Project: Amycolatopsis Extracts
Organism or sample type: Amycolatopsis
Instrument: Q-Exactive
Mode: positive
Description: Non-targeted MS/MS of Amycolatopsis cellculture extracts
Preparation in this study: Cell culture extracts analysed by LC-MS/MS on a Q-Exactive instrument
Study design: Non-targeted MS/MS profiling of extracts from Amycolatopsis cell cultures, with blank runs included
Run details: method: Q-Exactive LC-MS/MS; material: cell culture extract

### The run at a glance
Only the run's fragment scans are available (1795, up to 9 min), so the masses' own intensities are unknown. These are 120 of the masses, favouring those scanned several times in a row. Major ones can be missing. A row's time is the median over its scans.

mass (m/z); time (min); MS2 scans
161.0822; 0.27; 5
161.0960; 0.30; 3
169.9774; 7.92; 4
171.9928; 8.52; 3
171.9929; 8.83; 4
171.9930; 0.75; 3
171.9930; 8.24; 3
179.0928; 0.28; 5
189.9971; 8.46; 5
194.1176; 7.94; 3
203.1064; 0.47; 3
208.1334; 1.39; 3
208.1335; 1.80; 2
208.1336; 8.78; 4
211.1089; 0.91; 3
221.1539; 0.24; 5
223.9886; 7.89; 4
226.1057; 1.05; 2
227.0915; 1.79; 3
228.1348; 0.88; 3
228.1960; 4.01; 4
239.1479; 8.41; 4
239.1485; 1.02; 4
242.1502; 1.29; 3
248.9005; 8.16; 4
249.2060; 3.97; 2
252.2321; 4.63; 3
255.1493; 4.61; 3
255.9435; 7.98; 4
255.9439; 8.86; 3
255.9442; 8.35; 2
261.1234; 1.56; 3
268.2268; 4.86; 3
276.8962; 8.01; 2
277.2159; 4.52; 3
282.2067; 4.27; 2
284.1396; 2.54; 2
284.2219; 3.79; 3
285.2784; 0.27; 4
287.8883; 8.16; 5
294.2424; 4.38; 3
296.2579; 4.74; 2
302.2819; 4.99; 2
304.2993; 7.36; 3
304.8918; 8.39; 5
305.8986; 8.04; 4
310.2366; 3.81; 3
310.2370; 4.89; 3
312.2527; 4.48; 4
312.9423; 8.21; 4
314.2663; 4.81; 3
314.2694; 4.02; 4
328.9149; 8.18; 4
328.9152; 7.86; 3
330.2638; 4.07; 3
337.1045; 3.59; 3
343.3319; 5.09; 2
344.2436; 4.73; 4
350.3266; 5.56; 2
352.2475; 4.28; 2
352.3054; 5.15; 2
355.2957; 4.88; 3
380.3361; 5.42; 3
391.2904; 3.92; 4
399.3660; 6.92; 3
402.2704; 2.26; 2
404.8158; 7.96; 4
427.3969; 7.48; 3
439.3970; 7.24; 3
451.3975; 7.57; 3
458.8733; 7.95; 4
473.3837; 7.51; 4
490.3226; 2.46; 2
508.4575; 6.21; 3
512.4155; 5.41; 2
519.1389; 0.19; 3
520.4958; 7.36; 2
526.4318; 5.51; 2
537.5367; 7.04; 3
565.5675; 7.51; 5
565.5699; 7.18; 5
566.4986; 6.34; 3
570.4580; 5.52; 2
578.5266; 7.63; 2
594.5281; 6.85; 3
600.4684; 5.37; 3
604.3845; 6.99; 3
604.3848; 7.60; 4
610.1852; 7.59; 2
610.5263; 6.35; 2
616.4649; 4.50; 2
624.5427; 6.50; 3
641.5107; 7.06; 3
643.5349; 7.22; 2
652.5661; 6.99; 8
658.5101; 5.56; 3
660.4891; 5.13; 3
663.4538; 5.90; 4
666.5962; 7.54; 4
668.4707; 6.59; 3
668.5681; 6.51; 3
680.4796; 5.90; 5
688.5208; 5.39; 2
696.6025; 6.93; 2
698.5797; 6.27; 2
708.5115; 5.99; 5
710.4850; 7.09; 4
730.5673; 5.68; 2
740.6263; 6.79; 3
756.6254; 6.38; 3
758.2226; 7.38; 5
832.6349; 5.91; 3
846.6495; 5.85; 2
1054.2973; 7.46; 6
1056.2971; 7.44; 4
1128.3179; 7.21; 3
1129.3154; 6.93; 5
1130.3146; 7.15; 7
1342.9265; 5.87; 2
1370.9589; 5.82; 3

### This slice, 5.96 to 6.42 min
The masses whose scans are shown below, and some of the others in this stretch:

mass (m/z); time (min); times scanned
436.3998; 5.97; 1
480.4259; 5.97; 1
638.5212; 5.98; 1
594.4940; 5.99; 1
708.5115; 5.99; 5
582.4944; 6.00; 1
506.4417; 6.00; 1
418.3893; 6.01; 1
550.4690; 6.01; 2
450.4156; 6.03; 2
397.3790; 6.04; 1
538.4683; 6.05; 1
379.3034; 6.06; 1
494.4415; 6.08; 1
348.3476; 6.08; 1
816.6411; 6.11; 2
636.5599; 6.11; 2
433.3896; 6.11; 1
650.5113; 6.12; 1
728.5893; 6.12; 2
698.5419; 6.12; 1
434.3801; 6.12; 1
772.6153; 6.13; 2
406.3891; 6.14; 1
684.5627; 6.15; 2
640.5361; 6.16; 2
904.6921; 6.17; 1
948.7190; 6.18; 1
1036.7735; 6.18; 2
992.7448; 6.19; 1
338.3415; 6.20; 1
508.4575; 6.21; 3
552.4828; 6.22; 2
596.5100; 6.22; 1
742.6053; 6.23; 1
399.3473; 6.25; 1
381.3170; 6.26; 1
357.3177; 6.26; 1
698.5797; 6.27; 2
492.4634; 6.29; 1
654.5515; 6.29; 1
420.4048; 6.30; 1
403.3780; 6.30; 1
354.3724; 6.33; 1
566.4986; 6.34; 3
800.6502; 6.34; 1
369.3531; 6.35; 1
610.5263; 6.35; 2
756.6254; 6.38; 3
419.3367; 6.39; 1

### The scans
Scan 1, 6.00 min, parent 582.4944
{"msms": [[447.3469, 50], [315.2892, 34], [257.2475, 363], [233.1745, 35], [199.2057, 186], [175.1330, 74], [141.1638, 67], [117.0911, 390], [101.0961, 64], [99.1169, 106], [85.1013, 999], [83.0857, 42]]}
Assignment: Likely formula C31H64O8 ([M+NH4]+, ion C31H68NO8+). (p = 0.95). Likely class: Organooxygen compounds.
Chance of each structure for C31H64O8 [M+NH4]+: CCCCCCCCCCOCC(C)OCC(C)OCC(C)OCC(C)OCC(C)OCC(C)OCC(C)O (in silico), p=19%; none of these, p=81%
Fragment ions: 257.2475: C16H33O2+; 199.2057: C13H27O+; 175.1330: C9H19O3+; 141.1638: C10H21+; 117.0911: C6H13O2+; 101.0961: C6H13O+; 99.1169: C7H15+; 85.1013: C6H13+; 83.0857: C6H11+

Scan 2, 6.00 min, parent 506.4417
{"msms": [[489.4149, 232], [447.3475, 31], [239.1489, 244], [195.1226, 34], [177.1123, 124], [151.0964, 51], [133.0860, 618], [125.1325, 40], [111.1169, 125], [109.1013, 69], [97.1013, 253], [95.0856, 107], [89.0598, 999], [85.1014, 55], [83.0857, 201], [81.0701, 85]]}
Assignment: Likely formula C28H56O6 ([M+NH4]+, ion C28H60NO6+). (p = 0.98). Likely class: Organooxygen compounds.
Chance of each structure for C28H56O6 [M+NH4]+: CCCCCCCCC=CCCCCCCCCOCCOCCOCCOCCOCCO, p=49%; none of these, p=51%
Fragment ions: 489.4149: C28H57O6+ (NH3 lost); 239.1489: C10H23O6+; 151.0964: C6H15O4+; 111.1169: C8H15+; 109.1013: C8H13+; 97.1013: C7H13+; 95.0856: C7H11+; 85.1014: C6H13+; 83.0857: C6H11+; 81.0701: C6H9+

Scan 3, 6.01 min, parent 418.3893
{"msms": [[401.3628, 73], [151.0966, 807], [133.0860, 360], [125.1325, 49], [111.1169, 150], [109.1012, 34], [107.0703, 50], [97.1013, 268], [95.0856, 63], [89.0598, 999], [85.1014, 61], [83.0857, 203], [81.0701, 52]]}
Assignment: Likely formula C24H48O4 ([M+NH4]+, ion C24H52NO4+). (p = 0.98). Likely class: Organooxygen compounds.
Chance of each structure for C24H48O4 [M+NH4]+: 2-[2-[2-[(Z)-octadec-9-enoxy]ethoxy]ethoxy]ethanol, CCCCCCCCC=CCCCCCCCCOCCOCCOCCO, p=44%; none of these, p=56%
Fragment ions: 401.3628: C24H49O4+ (NH3 lost); 151.0966: C6H15O4+; 125.1325: C9H17+; 111.1169: C8H15+; 107.0703: C4H11O3+; 97.1013: C7H13+; 95.0856: C7H11+; 85.1014: C6H13+; 83.0857: C6H11+; 81.0701: C6H9+

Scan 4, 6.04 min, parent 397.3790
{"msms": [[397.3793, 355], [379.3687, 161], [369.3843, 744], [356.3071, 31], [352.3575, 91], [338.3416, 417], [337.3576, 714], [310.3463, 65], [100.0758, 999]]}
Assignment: Likely formula C24H48N2O2 ([M+H]+, ion C24H49N2O2+). (p = 0.82). Likely class: Carboxylic acids and derivatives.
Fragment ions: 397.3793: C24H49N2O2+ precursor; 379.3687: C24H47N2O+ (H2O lost); 369.3843: C23H49N2O+ (CO lost); 352.3575: C23H46NO+ (CH3NO lost); 338.3416: C22H44NO+ (C2H5NO lost); 337.3576: C22H45N2+ (C2H4O2 lost); 310.3463: C21H44N+ (C3H5NO2 lost); 100.0758: C5H10NO+

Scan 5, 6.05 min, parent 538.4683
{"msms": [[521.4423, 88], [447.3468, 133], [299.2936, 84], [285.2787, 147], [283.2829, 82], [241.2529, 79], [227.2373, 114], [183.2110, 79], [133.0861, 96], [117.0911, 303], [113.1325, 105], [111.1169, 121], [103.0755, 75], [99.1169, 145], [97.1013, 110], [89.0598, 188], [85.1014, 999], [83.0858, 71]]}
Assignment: Likely formula C29H60O7 ([M+NH4]+, ion C29H64NO7+). (p = 0.94). Likely class: Organooxygen compounds.
Fragment ions: 521.4423: C29H61O7+ (NH3 lost); 285.2787: C18H37O2+; 241.2529: C16H33O+; 227.2373: C15H31O+; 183.2110: C13H27+; 117.0911: C6H13O2+; 113.1325: C8H17+; 111.1169: C8H15+; 103.0755: C5H11O2+; 99.1169: C7H15+; 97.1013: C7H13+; 85.1014: C6H13+; 83.0858: C6H11+

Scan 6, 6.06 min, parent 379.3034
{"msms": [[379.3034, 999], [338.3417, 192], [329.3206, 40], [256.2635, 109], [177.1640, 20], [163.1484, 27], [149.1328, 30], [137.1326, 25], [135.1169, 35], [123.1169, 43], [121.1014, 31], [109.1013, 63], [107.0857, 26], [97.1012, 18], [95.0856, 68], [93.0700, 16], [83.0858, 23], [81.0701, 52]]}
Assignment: Fragments with one fitting formula: 163.1484 C12H19+, 149.1328 C11H17+, 137.1326 C10H17+, 135.1169 C10H15+, 123.1169 C9H15+, 121.1014 C9H13+, 109.1013 C8H13+, 107.0857 C8H11+, 97.1012 C7H13+, 95.0856 C7H11+, 93.0700 C7H9+, 83.0858 C6H11+, 81.0701 C6H9+.

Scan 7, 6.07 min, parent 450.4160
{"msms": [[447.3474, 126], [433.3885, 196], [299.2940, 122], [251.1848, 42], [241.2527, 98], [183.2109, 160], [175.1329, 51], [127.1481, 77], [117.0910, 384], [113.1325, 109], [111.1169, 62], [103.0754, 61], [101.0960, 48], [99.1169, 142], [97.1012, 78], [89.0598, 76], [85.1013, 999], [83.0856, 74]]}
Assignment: Likely formula C25H52O5 ([M+NH4]+, ion C25H56NO5+). (p = 0.96). Likely class: Organooxygen compounds.
Chance of each structure for C25H52O5 [M+NH4]+: CCCCCCCCCCCCCOCC(C)OCC(C)OCC(C)OCC(C)O (in silico), p=17%; CC(C)CCCCCCCCCCOCC(C)OCC(C)OCC(C)OCC(C)O (in silico), p=3%; none of these, p=80%
Fragment ions: 433.3885: C25H53O5+ (NH3 lost); 251.1848: C12H27O5+; 241.2527: C16H33O+; 183.2109: C13H27+; 175.1329: C9H19O3+; 127.1481: C9H19+; 117.0910: C6H13O2+; 113.1325: C8H17+; 111.1169: C8H15+; 103.0754: C5H11O2+; 101.0960: C6H13O+; 99.1169: C7H15+; 97.1012: C7H13+; 85.1013: C6H13+; 83.0856: C6H11+

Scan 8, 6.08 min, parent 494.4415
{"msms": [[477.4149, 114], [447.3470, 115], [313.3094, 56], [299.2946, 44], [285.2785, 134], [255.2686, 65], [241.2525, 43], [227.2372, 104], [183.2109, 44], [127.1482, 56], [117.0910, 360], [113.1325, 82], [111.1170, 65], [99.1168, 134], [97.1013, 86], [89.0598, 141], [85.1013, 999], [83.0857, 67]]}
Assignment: Likely formula C27H56O6 ([M+NH4]+, ion C27H60NO6+). (p = 0.96). Likely class: Organooxygen compounds.
Chance of each structure for C27H56O6 [M+NH4]+: CCCCCCCCCCCCOCC(C)OCC(C)OCC(C)OCC(C)OCC(C)O (in silico), p=20%; CCCCCCCCCCCCOC(C)COC(C)COC(C)COC(C)COC(C)CO, p=7%; none of these, p=73%
Fragment ions: 477.4149: C27H57O6+ (NH3 lost); 255.2686: C17H35O+; 241.2525: C16H33O+; 227.2372: C15H31O+; 183.2109: C13H27+; 127.1482: C9H19+; 117.0910: C6H13O2+; 113.1325: C8H17+; 111.1170: C8H15+; 99.1168: C7H15+; 97.1013: C7H13+; 85.1013: C6H13+; 83.0857: C6H11+

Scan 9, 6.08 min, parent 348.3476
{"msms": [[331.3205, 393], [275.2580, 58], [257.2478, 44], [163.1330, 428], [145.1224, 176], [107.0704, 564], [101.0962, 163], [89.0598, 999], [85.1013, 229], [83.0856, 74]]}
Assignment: Likely formula C20H42O3 ([M+NH4]+, ion C20H46NO3+). (p = 0.94). Likely class: Organooxygen compounds.
Chance of each structure for C20H42O3 [M+NH4]+: 1-[2-(2-butoxyethoxy)ethoxy]dodecane, CCCCCCCCCCCCOCCOCCOCCCC, p=44%; none of these, p=56%
Fragment ions: 331.3205: C20H43O3+ (NH3 lost); 275.2580: C16H35O3+ (C4H11N lost); 163.1330: C8H19O3+; 145.1224: C8H17O2+; 107.0704: C4H11O3+; 101.0962: C6H13O+; 85.1013: C6H13+; 83.0856: C6H11+

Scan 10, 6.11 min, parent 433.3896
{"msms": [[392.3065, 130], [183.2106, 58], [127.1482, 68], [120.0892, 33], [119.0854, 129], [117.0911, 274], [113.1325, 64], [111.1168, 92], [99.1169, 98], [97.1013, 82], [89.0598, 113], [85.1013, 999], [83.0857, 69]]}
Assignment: Likely formula C25H52O5 ([M+H]+, ion C25H53O5+). (p = 0.96). Likely class: Organooxygen compounds.
Chance of each structure for C25H52O5 [M+H]+: CCCCCCCCCCCCCOCC(C)OCC(C)OCC(C)OCC(C)O (in silico), p=19%; none of these, p=81%
Fragment ions: 183.2106: C13H27+; 127.1482: C9H19+; 119.0854: C9H11+; 117.0911: C6H13O2+; 113.1325: C8H17+; 111.1168: C8H15+; 99.1169: C7H15+; 97.1013: C7H13+; 85.1013: C6H13+; 83.0857: C6H11+

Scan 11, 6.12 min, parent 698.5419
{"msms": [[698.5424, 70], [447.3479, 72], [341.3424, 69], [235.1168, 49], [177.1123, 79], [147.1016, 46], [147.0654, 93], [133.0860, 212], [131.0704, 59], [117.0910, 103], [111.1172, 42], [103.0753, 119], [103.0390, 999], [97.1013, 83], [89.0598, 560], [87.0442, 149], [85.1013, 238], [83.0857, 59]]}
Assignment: Likely formula C36H72O11 ([M+NH4]+, ion C36H76NO11+). (p = 0.99). Likely class: Carboxylic acids and derivatives.
Chance of each structure for C36H72O11 [M+NH4]+: CCCCCCCCCCCCCCCCCCOCCOCCOCCOCCOCCOCCOCCOCCOCC(=O)O, p=49%; none of these, p=51%
Fragment ions: 698.5424: C36H76NO11+ precursor; 341.3424: C22H45O2+; 235.1168: C10H19O6+; 177.1123: C8H17O4+; 147.1016: C7H15O3+; 147.0654: C6H11O4+; 133.0860: C6H13O3+; 131.0704: C6H11O3+; 117.0910: C6H13O2+; 111.1172: C8H15+; 103.0753: C5H11O2+; 103.0390: C4H7O3+; 97.1013: C7H13+; 89.0598: C4H9O2+; 87.0442: C4H7O2+; 85.1013: C6H13+; 83.0857: C6H11+

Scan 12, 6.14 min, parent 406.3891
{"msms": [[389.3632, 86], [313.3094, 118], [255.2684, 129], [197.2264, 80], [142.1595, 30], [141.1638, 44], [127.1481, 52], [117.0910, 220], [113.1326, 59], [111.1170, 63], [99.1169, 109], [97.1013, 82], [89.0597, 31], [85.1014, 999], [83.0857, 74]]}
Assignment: Likely formula C23H48O4 ([M+NH4]+, ion C23H52NO4+). (p = 0.96).
Chance of each structure for C23H48O4 [M+NH4]+: CCCCCCCCCCCCCCOCC(C)OCC(C)OCC(C)O, p=23%; 2-[2-(2-tetradecoxypropoxy)propoxy]propan-1-ol, CCCCCCCCCCCCCCOC(C)COC(C)COC(C)CO, p=3%; none of these, p=74%
Fragment ions: 389.3632: C23H49O4+ (NH3 lost); 313.3094: C20H41O2+; 197.2264: C14H29+; 141.1638: C10H21+; 127.1481: C9H19+; 117.0910: C6H13O2+; 113.1326: C8H17+; 111.1170: C8H15+; 99.1169: C7H15+; 97.1013: C7H13+; 85.1014: C6H13+; 83.0857: C6H11+

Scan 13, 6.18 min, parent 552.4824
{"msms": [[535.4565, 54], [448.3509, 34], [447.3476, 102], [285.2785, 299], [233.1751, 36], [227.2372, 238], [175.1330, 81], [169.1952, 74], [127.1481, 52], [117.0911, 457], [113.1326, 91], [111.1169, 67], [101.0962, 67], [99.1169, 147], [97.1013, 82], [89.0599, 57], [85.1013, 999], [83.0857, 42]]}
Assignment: Likely formula C30H62O7 ([M+NH4]+, ion C30H66NO7+). (p = 0.97). Likely class: Organooxygen compounds.
Chance of each structure for C30H62O7 [M+NH4]+: CCCCCCCCCCCCOCC(C)OCC(C)OCC(C)OCC(C)OCC(C)OCC(C)O, p=43%; none of these, p=57%
Fragment ions: 535.4565: C30H63O7+ (NH3 lost); 285.2785: C18H37O2+; 227.2372: C15H31O+; 175.1330: C9H19O3+; 169.1952: C12H25+; 127.1481: C9H19+; 117.0911: C6H13O2+; 113.1326: C8H17+; 111.1169: C8H15+; 101.0962: C6H13O+; 99.1169: C7H15+; 97.1013: C7H13+; 85.1013: C6H13+; 83.0857: C6H11+

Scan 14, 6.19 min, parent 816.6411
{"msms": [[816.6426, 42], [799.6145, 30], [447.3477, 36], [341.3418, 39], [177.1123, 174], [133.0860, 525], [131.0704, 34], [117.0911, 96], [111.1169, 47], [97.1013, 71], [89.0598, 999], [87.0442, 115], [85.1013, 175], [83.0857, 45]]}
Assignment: Likely formula C42H86O13 ([M+NH4]+, ion C42H90NO13+). (p = 0.97). Likely class: Organooxygen compounds.
Fragment ions: 816.6426: C42H90NO13+ precursor; 177.1123: C8H17O4+; 133.0860: C6H13O3+; 117.0911: C6H13O2+; 111.1169: C8H15+; 97.1013: C7H13+; 89.0598: C4H9O2+; 87.0442: C4H7O2+; 85.1013: C6H13+; 83.0857: C6H11+

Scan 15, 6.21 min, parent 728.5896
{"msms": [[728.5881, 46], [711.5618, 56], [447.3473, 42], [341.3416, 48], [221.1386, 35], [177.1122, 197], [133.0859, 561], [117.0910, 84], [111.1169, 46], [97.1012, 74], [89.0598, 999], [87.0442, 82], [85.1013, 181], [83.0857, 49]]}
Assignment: Tentatively CCCCCCCCCCCCCCCCCCOCCOCCOCCOCCOCCOCCOCCOCCOCCOCCO or a related isomer (C38H78O11, [M+NH4]+). (p = 0.53). Likely class: Organooxygen compounds.
Fragment ions: 728.5881: C38H82NO11+ precursor; 711.5618: C38H79O11+ (NH3 lost); 341.3416: C22H45O2+; 117.0910: C6H13O2+; 111.1169: C8H15+; 97.1012: C7H13+; 87.0442: C4H7O2+; 85.1013: C6H13+; 83.0857: C6H11+

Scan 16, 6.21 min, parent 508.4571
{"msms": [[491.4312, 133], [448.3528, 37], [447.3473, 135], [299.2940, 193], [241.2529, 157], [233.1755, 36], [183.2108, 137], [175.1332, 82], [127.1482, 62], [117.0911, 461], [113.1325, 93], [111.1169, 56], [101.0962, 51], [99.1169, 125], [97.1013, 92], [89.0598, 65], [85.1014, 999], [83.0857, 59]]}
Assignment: Likely formula C28H58O6 ([M+NH4]+, ion C28H62NO6+). (p = 0.97). Likely class: Organooxygen compounds.
Chance of each structure for C28H58O6 [M+NH4]+: CCCCCCCCCCCCCOCC(C)OCC(C)OCC(C)OCC(C)OCC(C)O (in silico), p=17%; none of these, p=83%
Fragment ions: 491.4312: C28H59O6+ (NH3 lost); 241.2529: C16H33O+; 183.2108: C13H27+; 175.1332: C9H19O3+; 127.1482: C9H19+; 117.0911: C6H13O2+; 113.1325: C8H17+; 111.1169: C8H15+; 101.0962: C6H13O+; 99.1169: C7H15+; 97.1013: C7H13+; 85.1014: C6H13+; 83.0857: C6H11+

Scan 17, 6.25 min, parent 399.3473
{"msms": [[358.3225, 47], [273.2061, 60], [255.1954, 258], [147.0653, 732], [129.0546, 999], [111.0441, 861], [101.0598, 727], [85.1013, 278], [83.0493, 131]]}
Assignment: Likely formula C24H46O4 ([M+H]+, ion C24H47O4+). (p = 0.99). Likely class: Fatty Acyls.
Chance of each structure for C24H46O4 [M+H]+: bis(7-methyloctyl) hexanedioate, CC(C)CCCCCCOC(=O)CCCCC(=O)OCCCCCCC(C)C, p=20%; dinonyl hexanedioate, CCCCCCCCCOC(=O)CCCCC(=O)OCCCCCCCCC, p=4%; none of these, p=76%
Fragment ions: 273.2061: C15H29O4+; 255.1954: C15H27O3+; 147.0653: C6H11O4+; 129.0546: C6H9O3+; 111.0441: C6H7O2+; 101.0598: C5H9O2+; 85.1013: C6H13+; 83.0493: C5H7O+

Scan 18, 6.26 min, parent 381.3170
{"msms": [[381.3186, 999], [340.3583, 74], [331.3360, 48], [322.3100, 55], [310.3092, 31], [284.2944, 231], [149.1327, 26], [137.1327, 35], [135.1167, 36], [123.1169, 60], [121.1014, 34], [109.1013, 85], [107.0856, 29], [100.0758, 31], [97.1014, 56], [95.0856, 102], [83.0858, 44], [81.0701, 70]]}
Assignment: Fragments with one fitting formula: 149.1327 C11H17+, 137.1327 C10H17+, 135.1167 C10H15+, 123.1169 C9H15+, 121.1014 C9H13+, 109.1013 C8H13+, 107.0856 C8H11+, 100.0758 C5H10NO+, 97.1014 C7H13+, 95.0856 C7H11+, 83.0858 C6H11+, 81.0701 C6H9+.

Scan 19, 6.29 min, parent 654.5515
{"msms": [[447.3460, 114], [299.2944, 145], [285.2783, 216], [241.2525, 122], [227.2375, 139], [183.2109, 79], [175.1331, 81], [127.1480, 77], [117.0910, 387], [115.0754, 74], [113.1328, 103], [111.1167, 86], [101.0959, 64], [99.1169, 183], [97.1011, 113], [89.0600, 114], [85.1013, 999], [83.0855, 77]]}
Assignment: Likely formula C35H72O9 ([M+NH4]+, ion C35H76NO9+). (p = 0.92). Likely class: Organooxygen compounds.
Chance of each structure for C35H72O9 [M+NH4]+: CCCCCCCCCCCCCCOCC(C)OCC(C)OCC(C)OCC(C)OCC(C)OCCOCCOCCO, p=12%; CCCCCCCCCCCCCOCC(C)OCC(C)OCC(C)OCC(C)OCC(C)OCC(C)OCCOCCO, p=5%; none of these, p=83%
Fragment ions: 299.2944: C19H39O2+; 285.2783: C18H37O2+; 241.2525: C16H33O+; 227.2375: C15H31O+; 183.2109: C13H27+; 175.1331: C9H19O3+; 127.1480: C9H19+; 117.0910: C6H13O2+; 115.0754: C6H11O2+; 113.1328: C8H17+; 111.1167: C8H15+; 101.0959: C6H13O+; 99.1169: C7H15+; 97.1011: C7H13+; 85.1013: C6H13+; 83.0855: C6H11+

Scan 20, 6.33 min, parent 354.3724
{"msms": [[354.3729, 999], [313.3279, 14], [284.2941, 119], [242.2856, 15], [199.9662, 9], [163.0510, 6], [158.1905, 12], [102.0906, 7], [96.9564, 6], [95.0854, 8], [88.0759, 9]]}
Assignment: Likely formula C23H47NO ([M+H]+, ion C23H48NO+). (p = 0.93).
Fragment ions: 354.3729: C23H48NO+ precursor; 284.2941: C18H38NO+ (C5H10 lost); 158.1905: C10H24N+; 102.0906: C5H12NO+; 95.0854: C7H11+; 88.0759: C4H10NO+

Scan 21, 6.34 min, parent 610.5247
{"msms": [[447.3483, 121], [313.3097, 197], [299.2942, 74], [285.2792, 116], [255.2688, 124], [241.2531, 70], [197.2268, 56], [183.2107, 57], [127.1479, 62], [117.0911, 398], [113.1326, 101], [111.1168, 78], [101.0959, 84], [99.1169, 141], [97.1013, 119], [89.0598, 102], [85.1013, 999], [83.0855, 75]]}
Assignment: Likely formula C33H68O8 ([M+NH4]+, ion C33H72NO8+). (p = 0.90). Likely class: Organooxygen compounds.
Chance of each structure for C33H68O8 [M+NH4]+: CCCCCCCCCCCCOCC(C)OCC(C)OCC(C)OCC(C)OCC(C)OCC(C)OCC(C)O (in silico), p=20%; none of these, p=80%
Fragment ions: 313.3097: C20H41O2+; 299.2942: C19H39O2+; 285.2792: C18H37O2+; 255.2688: C17H35O+; 241.2531: C16H33O+; 197.2268: C14H29+; 183.2107: C13H27+; 127.1479: C9H19+; 117.0911: C6H13O2+; 113.1326: C8H17+; 111.1168: C8H15+; 101.0959: C6H13O+; 99.1169: C7H15+; 97.1013: C7H13+; 85.1013: C6H13+; 83.0855: C6H11+

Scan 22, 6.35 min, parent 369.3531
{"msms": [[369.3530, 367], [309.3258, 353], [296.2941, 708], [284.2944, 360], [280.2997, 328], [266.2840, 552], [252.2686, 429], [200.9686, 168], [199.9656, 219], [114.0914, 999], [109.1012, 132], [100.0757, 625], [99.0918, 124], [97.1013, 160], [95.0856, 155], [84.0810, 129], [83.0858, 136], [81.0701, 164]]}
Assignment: Fragments with one fitting formula: 114.0914 C6H12NO+, 109.1012 C8H13+, 100.0757 C5H10NO+, 99.0918 C5H11N2+, 97.1013 C7H13+, 95.0856 C7H11+, 84.0810 C5H10N+, 83.0858 C6H11+, 81.0701 C6H9+.

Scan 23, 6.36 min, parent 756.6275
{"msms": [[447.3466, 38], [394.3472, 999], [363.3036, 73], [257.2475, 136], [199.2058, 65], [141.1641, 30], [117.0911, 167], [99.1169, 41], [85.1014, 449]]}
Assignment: Tentative formulas, best first: C44H87NO6P+, score 0.85; C51H82NO3+, score 0.14. Assuming C44H87NO6P+: fragments: 394.3472 C28H44N+, 257.2475 C16H33O2+, 199.2058 C13H27O+, 117.0911 C6H13O2+, 99.1169 C7H15+, 85.1014 C6H13+.

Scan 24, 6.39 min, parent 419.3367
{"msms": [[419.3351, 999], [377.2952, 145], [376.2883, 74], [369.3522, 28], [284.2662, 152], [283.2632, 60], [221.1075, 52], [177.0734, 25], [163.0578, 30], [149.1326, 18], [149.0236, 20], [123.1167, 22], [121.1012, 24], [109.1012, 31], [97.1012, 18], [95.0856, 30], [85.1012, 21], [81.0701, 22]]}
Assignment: Fragments with one fitting formula: 149.1326 C11H17+, 123.1167 C9H15+, 121.1012 C9H13+, 109.1012 C8H13+, 97.1012 C7H13+, 95.0856 C7H11+, 85.1012 C6H13+, 81.0701 C6H9+.

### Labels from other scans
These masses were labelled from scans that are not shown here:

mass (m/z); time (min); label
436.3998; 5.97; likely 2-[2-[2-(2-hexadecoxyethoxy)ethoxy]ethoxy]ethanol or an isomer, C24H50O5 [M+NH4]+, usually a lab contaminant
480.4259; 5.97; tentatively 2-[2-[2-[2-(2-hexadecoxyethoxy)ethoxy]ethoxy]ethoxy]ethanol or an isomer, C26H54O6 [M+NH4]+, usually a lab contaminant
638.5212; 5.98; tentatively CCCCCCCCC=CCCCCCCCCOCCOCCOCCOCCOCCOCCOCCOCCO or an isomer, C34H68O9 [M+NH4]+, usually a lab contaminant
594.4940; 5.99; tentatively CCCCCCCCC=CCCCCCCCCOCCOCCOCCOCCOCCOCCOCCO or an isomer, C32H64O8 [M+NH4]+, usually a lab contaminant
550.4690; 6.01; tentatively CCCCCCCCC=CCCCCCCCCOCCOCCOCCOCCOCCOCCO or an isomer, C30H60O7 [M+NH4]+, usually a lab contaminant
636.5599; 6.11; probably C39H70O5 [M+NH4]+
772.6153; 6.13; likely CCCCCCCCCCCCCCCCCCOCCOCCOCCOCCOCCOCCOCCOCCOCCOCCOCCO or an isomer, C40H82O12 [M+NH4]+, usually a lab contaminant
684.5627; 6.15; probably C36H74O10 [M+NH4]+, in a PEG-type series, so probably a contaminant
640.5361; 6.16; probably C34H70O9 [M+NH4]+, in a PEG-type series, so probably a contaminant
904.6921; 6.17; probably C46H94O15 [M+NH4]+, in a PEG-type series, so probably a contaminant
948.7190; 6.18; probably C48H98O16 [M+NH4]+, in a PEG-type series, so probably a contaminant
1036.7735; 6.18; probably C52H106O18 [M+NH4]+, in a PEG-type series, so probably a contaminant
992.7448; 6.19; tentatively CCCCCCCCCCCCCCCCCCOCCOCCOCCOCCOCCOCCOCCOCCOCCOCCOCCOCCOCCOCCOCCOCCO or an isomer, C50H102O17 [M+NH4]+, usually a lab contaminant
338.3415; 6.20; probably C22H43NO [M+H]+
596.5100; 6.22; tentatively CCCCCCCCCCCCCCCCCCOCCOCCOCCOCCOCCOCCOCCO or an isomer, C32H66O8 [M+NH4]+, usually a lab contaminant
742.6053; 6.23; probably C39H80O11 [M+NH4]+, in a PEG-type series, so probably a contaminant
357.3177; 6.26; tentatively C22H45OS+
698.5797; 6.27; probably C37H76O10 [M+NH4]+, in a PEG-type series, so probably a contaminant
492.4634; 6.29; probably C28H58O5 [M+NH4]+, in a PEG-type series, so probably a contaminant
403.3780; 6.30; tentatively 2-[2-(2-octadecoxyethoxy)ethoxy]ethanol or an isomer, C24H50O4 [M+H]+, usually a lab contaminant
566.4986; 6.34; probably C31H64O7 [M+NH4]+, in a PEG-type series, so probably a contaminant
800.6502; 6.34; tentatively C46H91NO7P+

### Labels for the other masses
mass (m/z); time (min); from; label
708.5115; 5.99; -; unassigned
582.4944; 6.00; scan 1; probably C31H64O8 [M+NH4]+, in a PEG-type series, so probably a contaminant
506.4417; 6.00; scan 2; probably C28H56O6 [M+NH4]+, in a PEG-type series, so probably a contaminant
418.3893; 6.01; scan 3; probably C24H48O4 [M+NH4]+, in a PEG-type series, so probably a contaminant
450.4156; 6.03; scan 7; probably C25H52O5 [M+NH4]+, in a PEG-type series, so probably a contaminant
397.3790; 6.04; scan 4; probably C24H48N2O2 [M+H]+
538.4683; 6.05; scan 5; probably C29H60O7 [M+NH4]+, in a PEG-type series, so probably a contaminant
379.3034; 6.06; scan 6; unassigned
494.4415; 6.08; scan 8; probably C27H56O6 [M+NH4]+, in a PEG-type series, so probably a contaminant
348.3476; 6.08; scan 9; probably C20H42O3 [M+NH4]+, in a PEG-type series, so probably a contaminant
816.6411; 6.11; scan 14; probably C42H86O13 [M+NH4]+, in a PEG-type series, so probably a contaminant
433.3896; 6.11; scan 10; probably C25H52O5 [M+H]+
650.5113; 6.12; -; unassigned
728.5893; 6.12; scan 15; tentatively CCCCCCCCCCCCCCCCCCOCCOCCOCCOCCOCCOCCOCCOCCOCCOCCO or an isomer, C38H78O11 [M+NH4]+, usually a lab contaminant
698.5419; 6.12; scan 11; probably C36H72O11 [M+NH4]+
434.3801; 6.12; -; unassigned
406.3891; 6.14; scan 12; probably C23H48O4 [M+NH4]+, in a PEG-type series, so probably a contaminant
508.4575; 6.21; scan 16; probably C28H58O6 [M+NH4]+, in a PEG-type series, so probably a contaminant
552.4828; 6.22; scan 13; probably C30H62O7 [M+NH4]+, in a PEG-type series, so probably a contaminant
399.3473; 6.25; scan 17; probably C24H46O4 [M+H]+
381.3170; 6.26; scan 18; unassigned
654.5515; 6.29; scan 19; probably C35H72O9 [M+NH4]+, in a PEG-type series, so probably a contaminant
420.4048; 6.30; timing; probably [M+NH4]+ of the molecule that gives 403.3780 (tentatively 2-[2-(2-octadecoxyethoxy)ethoxy]ethanol or an isomer), usually a lab contaminant
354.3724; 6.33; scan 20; probably C23H47NO [M+H]+
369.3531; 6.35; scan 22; unassigned
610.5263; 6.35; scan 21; probably C33H68O8 [M+NH4]+, in a PEG-type series, so probably a contaminant
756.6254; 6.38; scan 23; unassigned
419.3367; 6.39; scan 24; unassigned

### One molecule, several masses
- At 6.30 min, 2 masses probably come from one molecule, tentatively 2-[2-(2-octadecoxyethoxy)ethoxy]ethanol or an isomer (C24H50O4), usually a lab contaminant: 403.3780 [M+H]+ and 420.4048 [M+NH4]+.